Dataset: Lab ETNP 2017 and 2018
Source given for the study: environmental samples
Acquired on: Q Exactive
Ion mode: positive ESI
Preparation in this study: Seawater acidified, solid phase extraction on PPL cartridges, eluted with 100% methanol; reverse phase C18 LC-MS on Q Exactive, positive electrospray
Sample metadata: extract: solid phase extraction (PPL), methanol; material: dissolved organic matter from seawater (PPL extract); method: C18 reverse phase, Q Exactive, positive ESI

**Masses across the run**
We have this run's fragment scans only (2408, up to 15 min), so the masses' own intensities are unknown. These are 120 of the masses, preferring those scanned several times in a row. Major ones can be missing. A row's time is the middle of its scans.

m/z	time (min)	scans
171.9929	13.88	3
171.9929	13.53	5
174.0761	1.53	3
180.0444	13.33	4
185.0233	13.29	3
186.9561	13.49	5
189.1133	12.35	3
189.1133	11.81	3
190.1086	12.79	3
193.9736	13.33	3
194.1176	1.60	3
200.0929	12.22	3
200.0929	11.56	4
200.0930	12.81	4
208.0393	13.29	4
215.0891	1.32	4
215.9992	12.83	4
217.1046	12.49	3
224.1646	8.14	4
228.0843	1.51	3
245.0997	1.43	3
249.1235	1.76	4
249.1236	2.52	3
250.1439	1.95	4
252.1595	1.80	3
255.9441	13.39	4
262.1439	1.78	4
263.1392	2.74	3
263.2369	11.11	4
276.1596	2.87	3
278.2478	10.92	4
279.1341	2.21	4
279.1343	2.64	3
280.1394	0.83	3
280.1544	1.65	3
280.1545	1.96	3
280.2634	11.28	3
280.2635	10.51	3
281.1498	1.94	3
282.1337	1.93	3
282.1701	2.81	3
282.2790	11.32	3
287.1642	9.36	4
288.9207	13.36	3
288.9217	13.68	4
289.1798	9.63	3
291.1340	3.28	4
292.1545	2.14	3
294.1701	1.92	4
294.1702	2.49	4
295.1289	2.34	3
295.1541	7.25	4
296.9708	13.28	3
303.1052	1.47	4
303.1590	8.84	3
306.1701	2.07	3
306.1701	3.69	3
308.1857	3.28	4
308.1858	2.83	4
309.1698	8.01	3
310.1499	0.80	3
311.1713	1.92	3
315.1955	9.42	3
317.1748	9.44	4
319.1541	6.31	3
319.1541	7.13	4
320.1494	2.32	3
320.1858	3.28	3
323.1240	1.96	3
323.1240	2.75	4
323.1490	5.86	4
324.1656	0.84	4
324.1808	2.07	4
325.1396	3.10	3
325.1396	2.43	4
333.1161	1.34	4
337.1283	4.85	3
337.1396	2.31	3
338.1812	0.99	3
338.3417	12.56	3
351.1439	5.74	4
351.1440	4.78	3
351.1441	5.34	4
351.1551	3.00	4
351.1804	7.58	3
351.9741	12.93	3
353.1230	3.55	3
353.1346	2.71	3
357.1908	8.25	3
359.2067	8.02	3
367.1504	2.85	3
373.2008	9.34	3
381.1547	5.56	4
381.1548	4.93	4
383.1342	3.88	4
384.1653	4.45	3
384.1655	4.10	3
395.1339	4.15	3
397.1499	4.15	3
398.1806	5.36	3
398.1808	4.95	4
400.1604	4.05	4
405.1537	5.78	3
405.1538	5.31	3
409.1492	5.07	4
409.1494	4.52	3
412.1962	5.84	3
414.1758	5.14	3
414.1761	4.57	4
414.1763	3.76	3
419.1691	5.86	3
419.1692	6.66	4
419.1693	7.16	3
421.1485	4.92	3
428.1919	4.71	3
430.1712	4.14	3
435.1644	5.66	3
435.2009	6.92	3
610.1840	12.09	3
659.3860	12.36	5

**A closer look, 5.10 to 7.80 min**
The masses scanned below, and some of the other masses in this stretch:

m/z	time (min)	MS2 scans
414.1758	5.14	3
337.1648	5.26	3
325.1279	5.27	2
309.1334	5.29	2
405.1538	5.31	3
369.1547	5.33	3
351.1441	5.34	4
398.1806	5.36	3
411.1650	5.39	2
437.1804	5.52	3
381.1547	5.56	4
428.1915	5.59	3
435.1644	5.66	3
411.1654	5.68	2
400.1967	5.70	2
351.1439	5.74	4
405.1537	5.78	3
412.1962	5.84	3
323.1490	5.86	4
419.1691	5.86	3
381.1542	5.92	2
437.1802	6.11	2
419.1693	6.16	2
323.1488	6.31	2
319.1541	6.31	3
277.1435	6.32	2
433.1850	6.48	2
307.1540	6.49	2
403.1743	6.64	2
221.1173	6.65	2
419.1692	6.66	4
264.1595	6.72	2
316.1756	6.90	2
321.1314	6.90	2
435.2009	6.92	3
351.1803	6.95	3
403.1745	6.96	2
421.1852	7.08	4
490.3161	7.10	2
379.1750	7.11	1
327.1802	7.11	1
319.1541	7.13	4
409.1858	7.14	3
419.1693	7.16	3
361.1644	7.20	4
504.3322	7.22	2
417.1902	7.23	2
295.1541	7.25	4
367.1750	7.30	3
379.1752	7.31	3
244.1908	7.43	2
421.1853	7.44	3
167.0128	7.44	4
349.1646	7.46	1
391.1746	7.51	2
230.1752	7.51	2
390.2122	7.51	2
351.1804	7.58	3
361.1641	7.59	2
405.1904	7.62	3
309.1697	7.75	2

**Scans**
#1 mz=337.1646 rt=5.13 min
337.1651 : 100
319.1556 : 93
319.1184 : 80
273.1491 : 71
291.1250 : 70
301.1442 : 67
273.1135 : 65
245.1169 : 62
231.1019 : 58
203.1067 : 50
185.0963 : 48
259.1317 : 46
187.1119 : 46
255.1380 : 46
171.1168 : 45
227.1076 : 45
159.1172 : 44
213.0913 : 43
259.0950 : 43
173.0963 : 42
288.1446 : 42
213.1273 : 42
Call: Ion C18H25O6+, likely [M+H]+ of C18H24O6; structure open. Estimated probability 0.93.
Peaks:
- 159.1172: C12H15+ (loss of C6H10O6)
- 171.1168: C13H15+ (loss of C5H10O6)
- 173.0963: C12H13O+ (loss of C6H12O5)
- 185.0963: C13H13O+ (loss of C5H12O5)
- 187.1119: C13H15O+ (loss of C5H10O5)
- 203.1067: C13H15O2+ (loss of C5H10O4)
- 213.1273: C15H17O+ (loss of C3H8O5)
- 227.1076: C15H15O2+
- 231.1019: C14H15O3+ (loss of C4H10O3)
- 245.1169: C15H17O3+ (loss of C3H8O3)
- 255.1380: C17H19O2+
- 273.1491: C17H21O3+ (loss of CH2O2 + H2O)
- 301.1442: C18H21O4+ (loss of 2 H2O)
- 337.1651: C18H25O6+ precursor

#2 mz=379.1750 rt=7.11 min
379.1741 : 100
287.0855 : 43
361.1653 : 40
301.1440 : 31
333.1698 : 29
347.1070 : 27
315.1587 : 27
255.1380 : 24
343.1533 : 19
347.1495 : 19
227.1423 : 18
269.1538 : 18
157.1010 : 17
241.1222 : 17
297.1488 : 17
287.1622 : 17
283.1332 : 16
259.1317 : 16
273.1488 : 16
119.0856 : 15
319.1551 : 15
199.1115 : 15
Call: Ion C20H27O7+, likely [M+H]+ of C20H26O7; structure open. Estimated probability 0.87.
Peaks:
- 119.0856: C9H11+
- 157.1010: C12H13+
- 199.1115: C14H15O+ (loss of C6H12O6)
- 227.1423: C16H19O+ (loss of C4H8O6)
- 241.1222: C16H17O2+ (loss of C4H10O5)
- 255.1380: C17H19O2+ (loss of C3H8O5)
- 269.1538: C18H21O2+ (loss of C2H6O5)
- 273.1488: C17H21O3+ (loss of C3H6O4)
- 283.1332: C18H19O3+
- 297.1488: C19H21O3+
- 301.1440: C18H21O4+ (loss of C2H6O3)
- 315.1587: C19H23O4+ (loss of CH2O2 + H2O)
- 319.1551: C18H23O5+ (loss of C2H4O2)
- 333.1698: C19H25O5+ (loss of CH2O2)
- 343.1533: C20H23O5+ (loss of 2 H2O)
- 347.1495: C19H23O6+ (loss of CH4O)
- 361.1653: C20H25O6+ (loss of H2O)
- 379.1741: C20H27O7+ precursor

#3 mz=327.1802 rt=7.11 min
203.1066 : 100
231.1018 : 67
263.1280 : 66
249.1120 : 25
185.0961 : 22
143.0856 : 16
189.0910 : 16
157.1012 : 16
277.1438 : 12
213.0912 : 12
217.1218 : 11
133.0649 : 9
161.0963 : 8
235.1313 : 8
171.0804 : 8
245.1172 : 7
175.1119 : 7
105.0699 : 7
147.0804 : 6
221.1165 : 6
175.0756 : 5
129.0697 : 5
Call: Ion C17H27O6+, likely [M+H]+ of C17H26O6; structure open. Estimated probability 0.97.
Peaks:
- 105.0699: C8H9+
- 129.0697: C10H9+
- 133.0649: C9H9O+ (loss of C8H18O5)
- 143.0856: C11H11+
- 147.0804: C10H11O+ (loss of C7H16O5)
- 157.1012: C12H13+
- 161.0963: C11H13O+ (loss of C6H14O5)
- 171.0804: C12H11O+
- 175.0756: C11H11O2+
- 175.1119: C12H15O+ (loss of C5H12O5)
- 213.0912: C14H13O2+
- 217.1218: C14H17O2+
- 221.1165: C13H17O3+ (loss of C4H10O3)
- 231.1018: C14H15O3+
- 245.1172: C15H17O3+
- 249.1120: C14H17O4+
- 263.1280: C15H19O4+
- 277.1438: C16H21O4+

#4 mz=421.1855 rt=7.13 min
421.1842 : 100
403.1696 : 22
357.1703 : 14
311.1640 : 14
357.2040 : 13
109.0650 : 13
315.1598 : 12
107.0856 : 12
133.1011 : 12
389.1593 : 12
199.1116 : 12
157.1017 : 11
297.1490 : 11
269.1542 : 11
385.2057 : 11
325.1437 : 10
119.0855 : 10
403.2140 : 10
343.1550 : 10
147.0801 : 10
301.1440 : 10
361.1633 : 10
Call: Ion C22H29O8+, likely [M+H]+ of C22H28O8; structure open. Estimated probability 0.83.
Peaks:
- 107.0856: C8H11+
- 109.0650: C7H9O+
- 119.0855: C9H11+
- 133.1011: C10H13+
- 147.0801: C10H11O+
- 157.1017: C12H13+
- 199.1116: C14H15O+
- 269.1542: C18H21O2+ (loss of C4H8O6)
- 297.1490: C19H21O3+ (loss of C3H8O5)
- 301.1440: C18H21O4+ (loss of C4H8O4)
- 311.1640: C20H23O3+ (loss of C2H6O5)
- 315.1598: C19H23O4+ (loss of C3H6O4)
- 325.1437: C20H21O4+
- 343.1550: C20H23O5+ (loss of C2H6O3)
- 357.1703: C21H25O5+ (loss of CH2O2 + H2O)
- 389.1593: C21H25O7+ (loss of CH4O)
- 421.1842: C22H29O8+ precursor

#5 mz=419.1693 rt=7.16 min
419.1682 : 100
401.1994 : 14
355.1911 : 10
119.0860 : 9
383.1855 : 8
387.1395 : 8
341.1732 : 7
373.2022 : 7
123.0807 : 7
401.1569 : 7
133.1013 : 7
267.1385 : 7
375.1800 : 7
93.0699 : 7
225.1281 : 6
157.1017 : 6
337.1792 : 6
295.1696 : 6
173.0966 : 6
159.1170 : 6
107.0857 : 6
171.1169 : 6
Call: Ion formula probably C22H27O8+. A better scan would help confirm this. Estimated probability 0.88.
Peaks:
- 93.0699: C7H9+
- 107.0857: C8H11+
- 119.0860: C9H11+
- 123.0807: C8H11O+
- 133.1013: C10H13+
- 157.1017: C12H13+
- 159.1170: C12H15+
- 171.1169: C13H15+
- 173.0966: C12H13O+
- 225.1281: C16H17O+ (loss of C6H10O7)
- 267.1385: C18H19O2+ (loss of C4H8O6)
- 295.1696: C20H23O2+ (loss of C2H4O6)
- 375.1800: C21H27O6+ (loss of CO2)
- 419.1682: C22H27O8+ precursor

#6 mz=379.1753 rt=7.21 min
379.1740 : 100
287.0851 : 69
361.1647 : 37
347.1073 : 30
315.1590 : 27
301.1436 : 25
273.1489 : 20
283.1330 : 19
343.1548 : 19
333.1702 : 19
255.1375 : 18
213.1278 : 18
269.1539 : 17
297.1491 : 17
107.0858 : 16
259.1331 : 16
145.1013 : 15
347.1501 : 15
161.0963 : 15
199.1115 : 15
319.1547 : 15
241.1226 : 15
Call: Ion C20H27O7+, likely [M+H]+ of C20H26O7; structure open. Estimated probability 0.87.
Peaks:
- 107.0858: C8H11+
- 145.1013: C11H13+
- 161.0963: C11H13O+
- 199.1115: C14H15O+ (loss of C6H12O6)
- 213.1278: C15H17O+ (loss of C5H10O6)
- 241.1226: C16H17O2+ (loss of C4H10O5)
- 255.1375: C17H19O2+ (loss of C3H8O5)
- 259.1331: C16H19O3+ (loss of C4H8O4)
- 269.1539: C18H21O2+ (loss of C2H6O5)
- 273.1489: C17H21O3+ (loss of C3H6O4)
- 283.1330: C18H19O3+
- 297.1491: C19H21O3+
- 301.1436: C18H21O4+ (loss of C2H6O3)
- 315.1590: C19H23O4+ (loss of CH2O2 + H2O)
- 319.1547: C18H23O5+ (loss of C2H4O2)
- 333.1702: C19H25O5+ (loss of CH2O2)
- 343.1548: C20H23O5+ (loss of 2 H2O)
- 347.1501: C19H23O6+ (loss of CH4O)
- 361.1647: C20H25O6+ (loss of H2O)
- 379.1740: C20H27O7+ precursor

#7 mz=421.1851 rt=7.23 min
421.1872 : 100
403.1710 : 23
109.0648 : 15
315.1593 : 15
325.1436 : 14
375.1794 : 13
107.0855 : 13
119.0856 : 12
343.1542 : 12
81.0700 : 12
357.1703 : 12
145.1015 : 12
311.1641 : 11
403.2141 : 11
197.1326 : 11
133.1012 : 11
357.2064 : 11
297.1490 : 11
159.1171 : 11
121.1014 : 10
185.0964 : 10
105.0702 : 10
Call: Ion formula probably C22H29O8+. Estimated probability 0.79.
Peaks:
- 81.0700: C6H9+
- 105.0702: C8H9+
- 107.0855: C8H11+
- 109.0648: C7H9O+
- 119.0856: C9H11+
- 121.1014: C9H13+
- 133.1012: C10H13+
- 145.1015: C11H13+
- 159.1171: C12H15+
- 185.0964: C13H13O+
- 197.1326: C15H17+
- 297.1490: C19H21O3+ (loss of C3H8O5)
- 311.1641: C20H23O3+ (loss of C2H6O5)
- 315.1593: C19H23O4+ (loss of C3H6O4)
- 325.1436: C20H21O4+
- 343.1542: C20H23O5+ (loss of C2H6O3)
- 357.1703: C21H25O5+ (loss of CH2O2 + H2O)
- 375.1794: C21H27O6+ (loss of CH2O2)
- 421.1872: C22H29O8+ precursor

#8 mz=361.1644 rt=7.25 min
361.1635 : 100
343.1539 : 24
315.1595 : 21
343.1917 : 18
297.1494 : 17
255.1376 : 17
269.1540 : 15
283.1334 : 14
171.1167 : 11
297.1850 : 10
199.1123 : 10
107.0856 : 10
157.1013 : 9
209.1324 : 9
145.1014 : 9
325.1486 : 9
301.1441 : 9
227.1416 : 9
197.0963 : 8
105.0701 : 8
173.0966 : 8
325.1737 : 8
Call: Ion C20H25O6+, likely [M+H]+ of C20H24O6; structure open. Estimated probability 0.87.
Peaks:
- 105.0701: C8H9+
- 107.0856: C8H11+
- 145.1014: C11H13+
- 157.1013: C12H13+
- 171.1167: C13H15+ (loss of C7H10O6)
- 173.0966: C12H13O+ (loss of C8H12O5)
- 197.0963: C14H13O+ (loss of C6H12O5)
- 199.1123: C14H15O+ (loss of C6H10O5)
- 209.1324: C16H17+ (loss of C4H8O6)
- 255.1376: C17H19O2+ (loss of C3H6O4)
- 269.1540: C18H21O2+ (loss of C2H4O4)
- 283.1334: C18H19O3+ (loss of C2H6O3)
- 297.1494: C19H21O3+ (loss of CH2O2 + H2O)
- 301.1441: C18H21O4+ (loss of C2H4O2)
- 315.1595: C19H23O4+ (loss of CH2O2)
- 343.1539: C20H23O5+ (loss of H2O)
- 361.1635: C20H25O6+ precursor

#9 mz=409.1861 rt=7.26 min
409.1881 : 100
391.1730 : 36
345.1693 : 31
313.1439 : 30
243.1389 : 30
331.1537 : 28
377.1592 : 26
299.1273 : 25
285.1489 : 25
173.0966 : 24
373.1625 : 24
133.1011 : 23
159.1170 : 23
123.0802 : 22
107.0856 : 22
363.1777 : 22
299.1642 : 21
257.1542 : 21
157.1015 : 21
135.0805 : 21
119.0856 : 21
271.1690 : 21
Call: Ion C21H29O8+, likely [M+H]+ of C21H28O8; structure open. Estimated probability 0.93.
Peaks:
- 107.0856: C8H11+
- 119.0856: C9H11+
- 123.0802: C8H11O+
- 133.1011: C10H13+
- 135.0805: C9H11O+
- 157.1015: C12H13+
- 159.1170: C12H15+
- 173.0966: C12H13O+
- 243.1389: C16H19O2+ (loss of C5H10O6)
- 257.1542: C17H21O2+ (loss of C4H8O6)
- 271.1690: C18H23O2+ (loss of C3H6O6)
- 285.1489: C18H21O3+ (loss of C3H8O5)
- 299.1273: C18H19O4+
- 299.1642: C19H23O3+ (loss of C2H6O5)
- 313.1439: C19H21O4+
- 331.1537: C19H23O5+ (loss of C2H6O3)
- 345.1693: C20H25O5+ (loss of CH2O2 + H2O)
- 377.1592: C20H25O7+ (loss of CH4O)
- 409.1881: C21H29O8+ precursor

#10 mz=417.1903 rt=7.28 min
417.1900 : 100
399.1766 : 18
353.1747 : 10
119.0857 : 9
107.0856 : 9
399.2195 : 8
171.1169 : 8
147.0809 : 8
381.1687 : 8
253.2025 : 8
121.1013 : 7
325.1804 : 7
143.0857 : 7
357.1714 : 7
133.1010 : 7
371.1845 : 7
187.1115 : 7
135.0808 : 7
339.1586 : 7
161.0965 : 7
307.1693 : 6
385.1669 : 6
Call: Ion formula probably C23H29O7+. Estimated probability 0.81.
Ranked candidates for C23H28O7 [M+H]+:
- CC(=O)OCC12C(=O)CC(C)C3(CC(c4ccoc4)OC3=O)C1(C)CCCC21CO1 0.10
- other 0.90
Peaks:
- 107.0856: C8H11+
- 119.0857: C9H11+
- 121.1013: C9H13+
- 133.1010: C10H13+
- 135.0808: C9H11O+
- 143.0857: C11H11+
- 147.0809: C10H11O+
- 161.0965: C11H13O+
- 171.1169: C13H15+
- 187.1115: C13H15O+
- 307.1693: C21H23O2+ (loss of C2H6O5)
- 325.1804: C21H25O3+ (loss of C2H4O4)
- 339.1586: C21H23O4+ (loss of C2H6O3)
- 353.1747: C22H25O4+ (loss of CH2O2 + H2O)
- 371.1845: C22H27O5+ (loss of CH2O2)
- 381.1687: C23H25O5+ (loss of 2 H2O)
- 417.1900: C23H29O7+ precursor

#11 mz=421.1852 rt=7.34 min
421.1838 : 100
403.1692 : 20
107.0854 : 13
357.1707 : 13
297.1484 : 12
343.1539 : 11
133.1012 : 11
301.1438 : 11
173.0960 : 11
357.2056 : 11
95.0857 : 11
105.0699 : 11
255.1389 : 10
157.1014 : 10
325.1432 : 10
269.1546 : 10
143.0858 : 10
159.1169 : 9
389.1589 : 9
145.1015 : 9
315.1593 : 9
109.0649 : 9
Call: Ion formula probably C22H29O8+. Estimated probability 0.85.
Peaks:
- 95.0857: C7H11+
- 105.0699: C8H9+
- 107.0854: C8H11+
- 109.0649: C7H9O+
- 133.1012: C10H13+
- 143.0858: C11H11+
- 145.1015: C11H13+
- 157.1014: C12H13+
- 159.1169: C12H15+
- 173.0960: C12H13O+
- 255.1389: C17H19O2+ (loss of C5H10O6)
- 269.1546: C18H21O2+ (loss of C4H8O6)
- 297.1484: C19H21O3+ (loss of C3H8O5)
- 301.1438: C18H21O4+ (loss of C4H8O4)
- 315.1593: C19H23O4+ (loss of C3H6O4)
- 325.1432: C20H21O4+
- 343.1539: C20H23O5+ (loss of C2H6O3)
- 357.1707: C21H25O5+ (loss of CH2O2 + H2O)
- 389.1589: C21H25O7+ (loss of CH4O)
- 421.1838: C22H29O8+ precursor

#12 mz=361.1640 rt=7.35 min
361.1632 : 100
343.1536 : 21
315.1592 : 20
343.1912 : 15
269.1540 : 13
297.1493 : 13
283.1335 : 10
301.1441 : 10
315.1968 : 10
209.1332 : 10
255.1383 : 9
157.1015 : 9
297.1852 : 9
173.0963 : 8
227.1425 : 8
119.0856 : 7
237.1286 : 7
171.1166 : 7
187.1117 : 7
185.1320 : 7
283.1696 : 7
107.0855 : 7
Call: Ion C20H25O6+, likely [M+H]+ of C20H24O6; structure open. Estimated probability 0.86.
Peaks:
- 107.0855: C8H11+
- 119.0856: C9H11+
- 157.1015: C12H13+
- 171.1166: C13H15+ (loss of C7H10O6)
- 173.0963: C12H13O+ (loss of C8H12O5)
- 185.1320: C14H17+ (loss of C6H8O6)
- 187.1117: C13H15O+ (loss of C7H10O5)
- 209.1332: C16H17+ (loss of C4H8O6)
- 227.1425: C16H19O+ (loss of C4H6O5)
- 255.1383: C17H19O2+ (loss of C3H6O4)
- 269.1540: C18H21O2+ (loss of C2H4O4)
- 283.1335: C18H19O3+ (loss of C2H6O3)
- 283.1696: C19H23O2+ (loss of CH2O4)
- 297.1493: C19H21O3+ (loss of CH2O2 + H2O)
- 301.1441: C18H21O4+ (loss of C2H4O2)
- 315.1592: C19H23O4+ (loss of CH2O2)
- 343.1536: C20H23O5+ (loss of H2O)
- 361.1632: C20H25O6+ precursor

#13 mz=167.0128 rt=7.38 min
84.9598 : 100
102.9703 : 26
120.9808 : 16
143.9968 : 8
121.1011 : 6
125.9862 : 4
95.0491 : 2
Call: Reads as inorganic or metal-containing ion. Estimated probability 0.80.

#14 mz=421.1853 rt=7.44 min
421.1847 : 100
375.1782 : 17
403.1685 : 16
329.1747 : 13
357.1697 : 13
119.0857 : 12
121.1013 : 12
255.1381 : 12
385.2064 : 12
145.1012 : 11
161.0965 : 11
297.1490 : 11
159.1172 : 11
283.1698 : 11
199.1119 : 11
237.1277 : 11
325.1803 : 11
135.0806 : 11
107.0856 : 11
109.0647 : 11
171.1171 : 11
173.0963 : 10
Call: Ion C22H29O8+, likely [M+H]+ of C22H28O8; structure open. Estimated probability 0.80.
Peaks:
- 107.0856: C8H11+
- 109.0647: C7H9O+
- 119.0857: C9H11+
- 121.1013: C9H13+
- 135.0806: C9H11O+
- 145.1012: C11H13+
- 159.1172: C12H15+
- 161.0965: C11H13O+
- 171.1171: C13H15+
- 173.0963: C12H13O+
- 199.1119: C14H15O+
- 237.1277: C17H17O+ (loss of C5H12O7)
- 255.1381: C17H19O2+ (loss of C5H10O6)
- 283.1698: C19H23O2+ (loss of C3H6O6)
- 297.1490: C19H21O3+ (loss of C3H8O5)
- 325.1803: C21H25O3+ (loss of CH4O5)
- 329.1747: C20H25O4+ (loss of C2H4O4)
- 357.1697: C21H25O5+ (loss of CH2O2 + H2O)
- 421.1847: C22H29O8+ precursor

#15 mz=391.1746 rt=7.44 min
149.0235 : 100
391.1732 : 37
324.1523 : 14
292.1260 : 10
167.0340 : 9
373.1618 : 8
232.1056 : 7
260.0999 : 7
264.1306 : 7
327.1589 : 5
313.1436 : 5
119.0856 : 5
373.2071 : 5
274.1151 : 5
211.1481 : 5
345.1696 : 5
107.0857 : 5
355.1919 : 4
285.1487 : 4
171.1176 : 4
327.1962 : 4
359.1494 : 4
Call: Ion C21H27O7+, likely [M+H]+ of C21H26O7; structure open. Estimated probability 0.78.
Peaks:
- 107.0857: C8H11+
- 119.0856: C9H11+
- 149.0235: C8H5O3+
- 167.0340: C8H7O4+
- 171.1176: C13H15+
- 211.1481: C16H19+ (loss of C5H8O7)
- 285.1487: C18H21O3+ (loss of C3H6O4)
- 313.1436: C19H21O4+ (loss of C2H6O3)
- 327.1589: C20H23O4+ (loss of CH2O2 + H2O)
- 345.1696: C20H25O5+ (loss of CH2O2)
- 391.1732: C21H27O7+ precursor

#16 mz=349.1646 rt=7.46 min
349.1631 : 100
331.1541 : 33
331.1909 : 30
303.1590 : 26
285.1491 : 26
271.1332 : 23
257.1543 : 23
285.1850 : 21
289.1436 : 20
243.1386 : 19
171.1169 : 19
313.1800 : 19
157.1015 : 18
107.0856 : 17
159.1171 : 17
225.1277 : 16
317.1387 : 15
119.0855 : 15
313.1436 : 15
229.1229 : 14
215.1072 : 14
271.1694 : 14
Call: Ion C19H25O6+, likely [M+H]+ of C19H24O6; structure open. Estimated probability 0.85.
Peaks:
- 107.0856: C8H11+
- 119.0855: C9H11+
- 157.1015: C12H13+ (loss of C7H12O6)
- 159.1171: C12H15+ (loss of C7H10O6)
- 171.1169: C13H15+ (loss of C6H10O6)
- 215.1072: C14H15O2+ (loss of C5H10O4)
- 225.1277: C16H17O+ (loss of C3H8O5)
- 229.1229: C15H17O2+ (loss of C4H8O4)
- 243.1386: C16H19O2+ (loss of C3H6O4)
- 257.1543: C17H21O2+ (loss of C2H4O4)
- 271.1332: C17H19O3+ (loss of C2H6O3)
- 271.1694: C18H23O2+ (loss of CH2O4)
- 285.1491: C18H21O3+ (loss of CH2O2 + H2O)
- 289.1436: C17H21O4+ (loss of C2H4O2)
- 303.1590: C18H23O4+ (loss of CH2O2)
- 313.1436: C19H21O4+ (loss of 2 H2O)
- 317.1387: C18H21O5+ (loss of CH4O)
- 331.1541: C19H23O5+ (loss of H2O)
- 349.1631: C19H25O6+ precursor

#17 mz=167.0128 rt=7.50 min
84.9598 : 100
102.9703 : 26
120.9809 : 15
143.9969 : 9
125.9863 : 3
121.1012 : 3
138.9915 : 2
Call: Reads as inorganic or metal-containing ion. Estimated probability 0.80.

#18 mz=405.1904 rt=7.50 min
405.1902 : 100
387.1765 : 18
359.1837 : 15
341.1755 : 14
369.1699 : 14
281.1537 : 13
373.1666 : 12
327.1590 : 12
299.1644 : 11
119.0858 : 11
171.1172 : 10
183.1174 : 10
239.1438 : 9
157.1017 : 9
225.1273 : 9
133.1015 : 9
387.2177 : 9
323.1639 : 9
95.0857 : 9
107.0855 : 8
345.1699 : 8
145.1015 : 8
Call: Ion C22H29O7+, likely [M+H]+ of C22H28O7; structure open. Estimated probability 0.84.
Peaks:
- 95.0857: C7H11+
- 107.0855: C8H11+
- 119.0858: C9H11+
- 133.1015: C10H13+
- 145.1015: C11H13+
- 157.1017: C12H13+
- 171.1172: C13H15+
- 183.1174: C14H15+
- 225.1273: C16H17O+ (loss of C6H12O6)
- 239.1438: C17H19O+ (loss of C5H10O6)
- 281.1537: C19H21O2+ (loss of C3H8O5)
- 299.1644: C19H23O3+ (loss of C3H6O4)
- 323.1639: C21H23O3+
- 327.1590: C20H23O4+ (loss of C2H6O3)
- 341.1755: C21H25O4+ (loss of CH2O2 + H2O)
- 345.1699: C20H25O5+ (loss of C2H4O2)
- 369.1699: C22H25O5+ (loss of 2 H2O)
- 405.1902: C22H29O7+ precursor

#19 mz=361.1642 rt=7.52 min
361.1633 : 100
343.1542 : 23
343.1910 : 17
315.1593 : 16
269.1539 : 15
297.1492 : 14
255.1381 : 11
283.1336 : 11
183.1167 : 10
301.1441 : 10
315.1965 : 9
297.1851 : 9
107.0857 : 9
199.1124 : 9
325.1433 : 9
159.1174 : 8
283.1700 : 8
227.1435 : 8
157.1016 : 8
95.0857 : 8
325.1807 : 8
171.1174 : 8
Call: Ion C20H25O6+, likely [M+H]+ of C20H24O6; structure open. Estimated probability 0.85.
Peaks:
- 95.0857: C7H11+
- 107.0857: C8H11+
- 157.1016: C12H13+
- 159.1174: C12H15+
- 171.1174: C13H15+ (loss of C7H10O6)
- 183.1167: C14H15+ (loss of C6H10O6)
- 199.1124: C14H15O+ (loss of C6H10O5)
- 227.1435: C16H19O+ (loss of C4H6O5)
- 255.1381: C17H19O2+ (loss of C3H6O4)
- 269.1539: C18H21O2+ (loss of C2H4O4)
- 283.1336: C18H19O3+ (loss of C2H6O3)
- 283.1700: C19H23O2+ (loss of CH2O4)
- 297.1492: C19H21O3+ (loss of CH2O2 + H2O)
- 301.1441: C18H21O4+ (loss of C2H4O2)
- 315.1593: C19H23O4+ (loss of CH2O2)
- 325.1433: C20H21O4+ (loss of 2 H2O)
- 343.1542: C20H23O5+ (loss of H2O)
- 361.1633: C20H25O6+ precursor

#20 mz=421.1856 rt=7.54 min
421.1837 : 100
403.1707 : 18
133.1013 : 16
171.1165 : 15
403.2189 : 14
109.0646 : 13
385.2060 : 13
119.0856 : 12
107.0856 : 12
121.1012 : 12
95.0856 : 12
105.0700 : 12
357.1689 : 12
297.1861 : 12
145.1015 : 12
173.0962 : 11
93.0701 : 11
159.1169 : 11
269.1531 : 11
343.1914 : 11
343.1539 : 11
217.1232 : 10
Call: Ion formula probably C22H29O8+. Estimated probability 0.84.
Peaks:
- 93.0701: C7H9+
- 95.0856: C7H11+
- 105.0700: C8H9+
- 107.0856: C8H11+
- 109.0646: C7H9O+
- 119.0856: C9H11+
- 121.1012: C9H13+
- 133.1013: C10H13+
- 145.1015: C11H13+
- 159.1169: C12H15+
- 171.1165: C13H15+
- 173.0962: C12H13O+
- 217.1232: C14H17O2+
- 269.1531: C18H21O2+ (loss of C4H8O6)
- 297.1861: C20H25O2+ (loss of C2H4O6)
- 343.1539: C20H23O5+ (loss of C2H6O3)
- 343.1914: C21H27O4+ (loss of CH2O4)
- 357.1689: C21H25O5+ (loss of CH2O2 + H2O)
- 421.1837: C22H29O8+ precursor

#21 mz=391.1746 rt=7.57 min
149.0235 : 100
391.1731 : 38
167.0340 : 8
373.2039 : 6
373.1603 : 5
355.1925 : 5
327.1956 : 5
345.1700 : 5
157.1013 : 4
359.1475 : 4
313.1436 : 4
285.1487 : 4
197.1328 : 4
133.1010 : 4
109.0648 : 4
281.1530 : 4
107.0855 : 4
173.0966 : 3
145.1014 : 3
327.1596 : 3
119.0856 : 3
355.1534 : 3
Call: Ion C21H27O7+, likely [M+H]+ of C21H26O7; structure open. Estimated probability 0.81.
Peaks:
- 149.0235: C8H5O3+
- 157.1013: C12H13+
- 167.0340: C8H7O4+
- 197.1328: C15H17+ (loss of C6H10O7)
- 285.1487: C18H21O3+ (loss of C3H6O4)
- 313.1436: C19H21O4+ (loss of C2H6O3)
- 345.1700: C20H25O5+ (loss of CH2O2)
- 391.1731: C21H27O7+ precursor

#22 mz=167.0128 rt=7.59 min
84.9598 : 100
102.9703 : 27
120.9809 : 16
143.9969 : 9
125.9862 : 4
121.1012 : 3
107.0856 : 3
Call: Reads as inorganic or metal-containing ion. Estimated probability 0.80.

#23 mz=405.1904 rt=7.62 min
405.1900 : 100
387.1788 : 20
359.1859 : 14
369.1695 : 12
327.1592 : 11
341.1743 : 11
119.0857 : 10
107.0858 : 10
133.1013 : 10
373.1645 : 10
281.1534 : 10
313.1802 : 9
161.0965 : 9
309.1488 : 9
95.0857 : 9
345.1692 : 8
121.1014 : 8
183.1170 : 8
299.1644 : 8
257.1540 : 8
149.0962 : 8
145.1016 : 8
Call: Ion C22H29O7+, likely [M+H]+ of C22H28O7; structure open. Estimated probability 0.85.
Peaks:
- 95.0857: C7H11+
- 107.0858: C8H11+
- 119.0857: C9H11+
- 121.1014: C9H13+
- 133.1013: C10H13+
- 145.1016: C11H13+
- 149.0962: C10H13O+
- 161.0965: C11H13O+
- 183.1170: C14H15+
- 257.1540: C17H21O2+ (loss of C5H8O5)
- 281.1534: C19H21O2+ (loss of C3H8O5)
- 299.1644: C19H23O3+ (loss of C3H6O4)
- 309.1488: C20H21O3+
- 313.1802: C20H25O3+ (loss of C2H4O4)
- 327.1592: C20H23O4+ (loss of C2H6O3)
- 341.1743: C21H25O4+ (loss of CH2O2 + H2O)
- 345.1692: C20H25O5+ (loss of C2H4O2)
- 359.1859: C21H27O5+ (loss of CH2O2)
- 369.1695: C22H25O5+ (loss of 2 H2O)
- 373.1645: C21H25O6+ (loss of CH4O)
- 405.1900: C22H29O7+ precursor

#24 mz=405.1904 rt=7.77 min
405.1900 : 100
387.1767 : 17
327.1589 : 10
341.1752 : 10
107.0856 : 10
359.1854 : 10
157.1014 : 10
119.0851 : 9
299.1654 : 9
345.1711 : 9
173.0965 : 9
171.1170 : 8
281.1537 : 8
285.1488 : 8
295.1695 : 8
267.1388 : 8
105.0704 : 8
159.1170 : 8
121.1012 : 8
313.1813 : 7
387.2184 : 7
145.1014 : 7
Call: Ion C22H29O7+, likely [M+H]+ of C22H28O7; structure open. Estimated probability 0.86.
Peaks:
- 105.0704: C8H9+
- 107.0856: C8H11+
- 119.0851: C9H11+
- 121.1012: C9H13+
- 145.1014: C11H13+
- 157.1014: C12H13+
- 159.1170: C12H15+
- 171.1170: C13H15+
- 173.0965: C12H13O+
- 267.1388: C18H19O2+ (loss of C4H10O5)
- 281.1537: C19H21O2+ (loss of C3H8O5)
- 285.1488: C18H21O3+ (loss of C4H8O4)
- 295.1695: C20H23O2+ (loss of C2H6O5)
- 299.1654: C19H23O3+ (loss of C3H6O4)
- 327.1589: C20H23O4+ (loss of C2H6O3)
- 341.1752: C21H25O4+ (loss of CH2O2 + H2O)
- 345.1711: C20H25O5+ (loss of C2H4O2)
- 359.1854: C21H27O5+ (loss of CH2O2)
- 405.1900: C22H29O7+ precursor

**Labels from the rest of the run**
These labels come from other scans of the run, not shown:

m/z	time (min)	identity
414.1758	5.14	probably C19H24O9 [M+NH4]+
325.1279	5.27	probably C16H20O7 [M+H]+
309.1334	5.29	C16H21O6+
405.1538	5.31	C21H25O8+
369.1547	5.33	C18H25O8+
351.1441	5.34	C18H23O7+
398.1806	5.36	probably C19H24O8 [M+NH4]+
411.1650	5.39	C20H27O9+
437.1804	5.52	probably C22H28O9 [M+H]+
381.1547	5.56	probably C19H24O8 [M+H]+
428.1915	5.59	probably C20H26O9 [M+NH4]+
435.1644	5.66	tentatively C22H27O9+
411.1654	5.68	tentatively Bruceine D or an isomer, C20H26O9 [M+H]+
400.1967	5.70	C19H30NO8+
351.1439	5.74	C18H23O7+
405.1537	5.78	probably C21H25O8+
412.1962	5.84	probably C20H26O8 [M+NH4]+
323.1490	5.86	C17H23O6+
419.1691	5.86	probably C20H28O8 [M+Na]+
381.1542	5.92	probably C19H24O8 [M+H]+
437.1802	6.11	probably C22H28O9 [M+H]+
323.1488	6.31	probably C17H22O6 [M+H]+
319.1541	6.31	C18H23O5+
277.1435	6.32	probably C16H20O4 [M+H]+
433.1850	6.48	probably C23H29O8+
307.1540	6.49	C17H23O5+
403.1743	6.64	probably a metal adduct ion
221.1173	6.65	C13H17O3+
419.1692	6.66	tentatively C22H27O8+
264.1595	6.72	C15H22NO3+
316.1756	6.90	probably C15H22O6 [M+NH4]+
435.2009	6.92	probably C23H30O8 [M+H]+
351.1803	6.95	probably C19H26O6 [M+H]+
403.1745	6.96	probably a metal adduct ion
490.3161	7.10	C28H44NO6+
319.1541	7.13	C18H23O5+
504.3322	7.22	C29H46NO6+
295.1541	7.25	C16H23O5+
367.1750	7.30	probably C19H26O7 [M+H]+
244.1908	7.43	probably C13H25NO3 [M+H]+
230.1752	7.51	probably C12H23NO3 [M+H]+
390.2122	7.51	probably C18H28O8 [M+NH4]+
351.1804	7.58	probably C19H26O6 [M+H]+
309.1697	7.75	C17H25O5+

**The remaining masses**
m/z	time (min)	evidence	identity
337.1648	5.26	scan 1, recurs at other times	probably C18H24O6 [M+H]+ (perhaps background, or a peak's tail)
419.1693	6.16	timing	probably [M+H-H2O]+ of the molecule that gives 437.1802 (C22H28O9)
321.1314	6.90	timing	probably [M+Na]+ of the molecule that gives 316.1756 (C15H22O6)
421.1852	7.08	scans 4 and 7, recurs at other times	probably C22H28O8 [M+H]+ (perhaps background, or a peak's tail)
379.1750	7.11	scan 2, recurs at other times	probably C20H26O7 [M+H]+ (perhaps background, or a peak's tail)
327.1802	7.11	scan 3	probably C17H26O6 [M+H]+
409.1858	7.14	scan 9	probably C21H28O8 [M+H]+
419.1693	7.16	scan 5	tentatively C22H27O8+
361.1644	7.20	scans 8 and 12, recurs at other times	probably C20H24O6 [M+H]+ (perhaps background, or a peak's tail)
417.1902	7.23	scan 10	tentatively C23H29O7+
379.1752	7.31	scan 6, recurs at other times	probably C20H26O7 [M+H]+ (perhaps background, or a peak's tail)
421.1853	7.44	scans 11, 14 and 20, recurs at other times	probably C22H28O8 [M+H]+ (perhaps background, or a peak's tail)
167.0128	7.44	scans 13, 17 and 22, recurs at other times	probably an inorganic or metal-containing ion (perhaps background, or a peak's tail)
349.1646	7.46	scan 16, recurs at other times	probably C19H24O6 [M+H]+ (perhaps background, or a peak's tail)
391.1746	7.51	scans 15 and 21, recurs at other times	probably C21H26O7 [M+H]+ (perhaps background, or a peak's tail)
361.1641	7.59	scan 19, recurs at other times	probably C20H24O6 [M+H]+ (perhaps background, or a peak's tail)
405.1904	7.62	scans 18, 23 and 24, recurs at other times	probably C22H28O7 [M+H]+ (perhaps background, or a peak's tail)

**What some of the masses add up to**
- At 6.11 min, 2 masses probably come from one molecule, C22H28O9: 437.1802 [M+H]+ and 419.1693 [M+H-H2O]+.
- At 6.90 min, 2 masses probably come from one molecule, C15H22O6: 316.1756 [M+NH4]+ and 321.1314 [M+Na]+.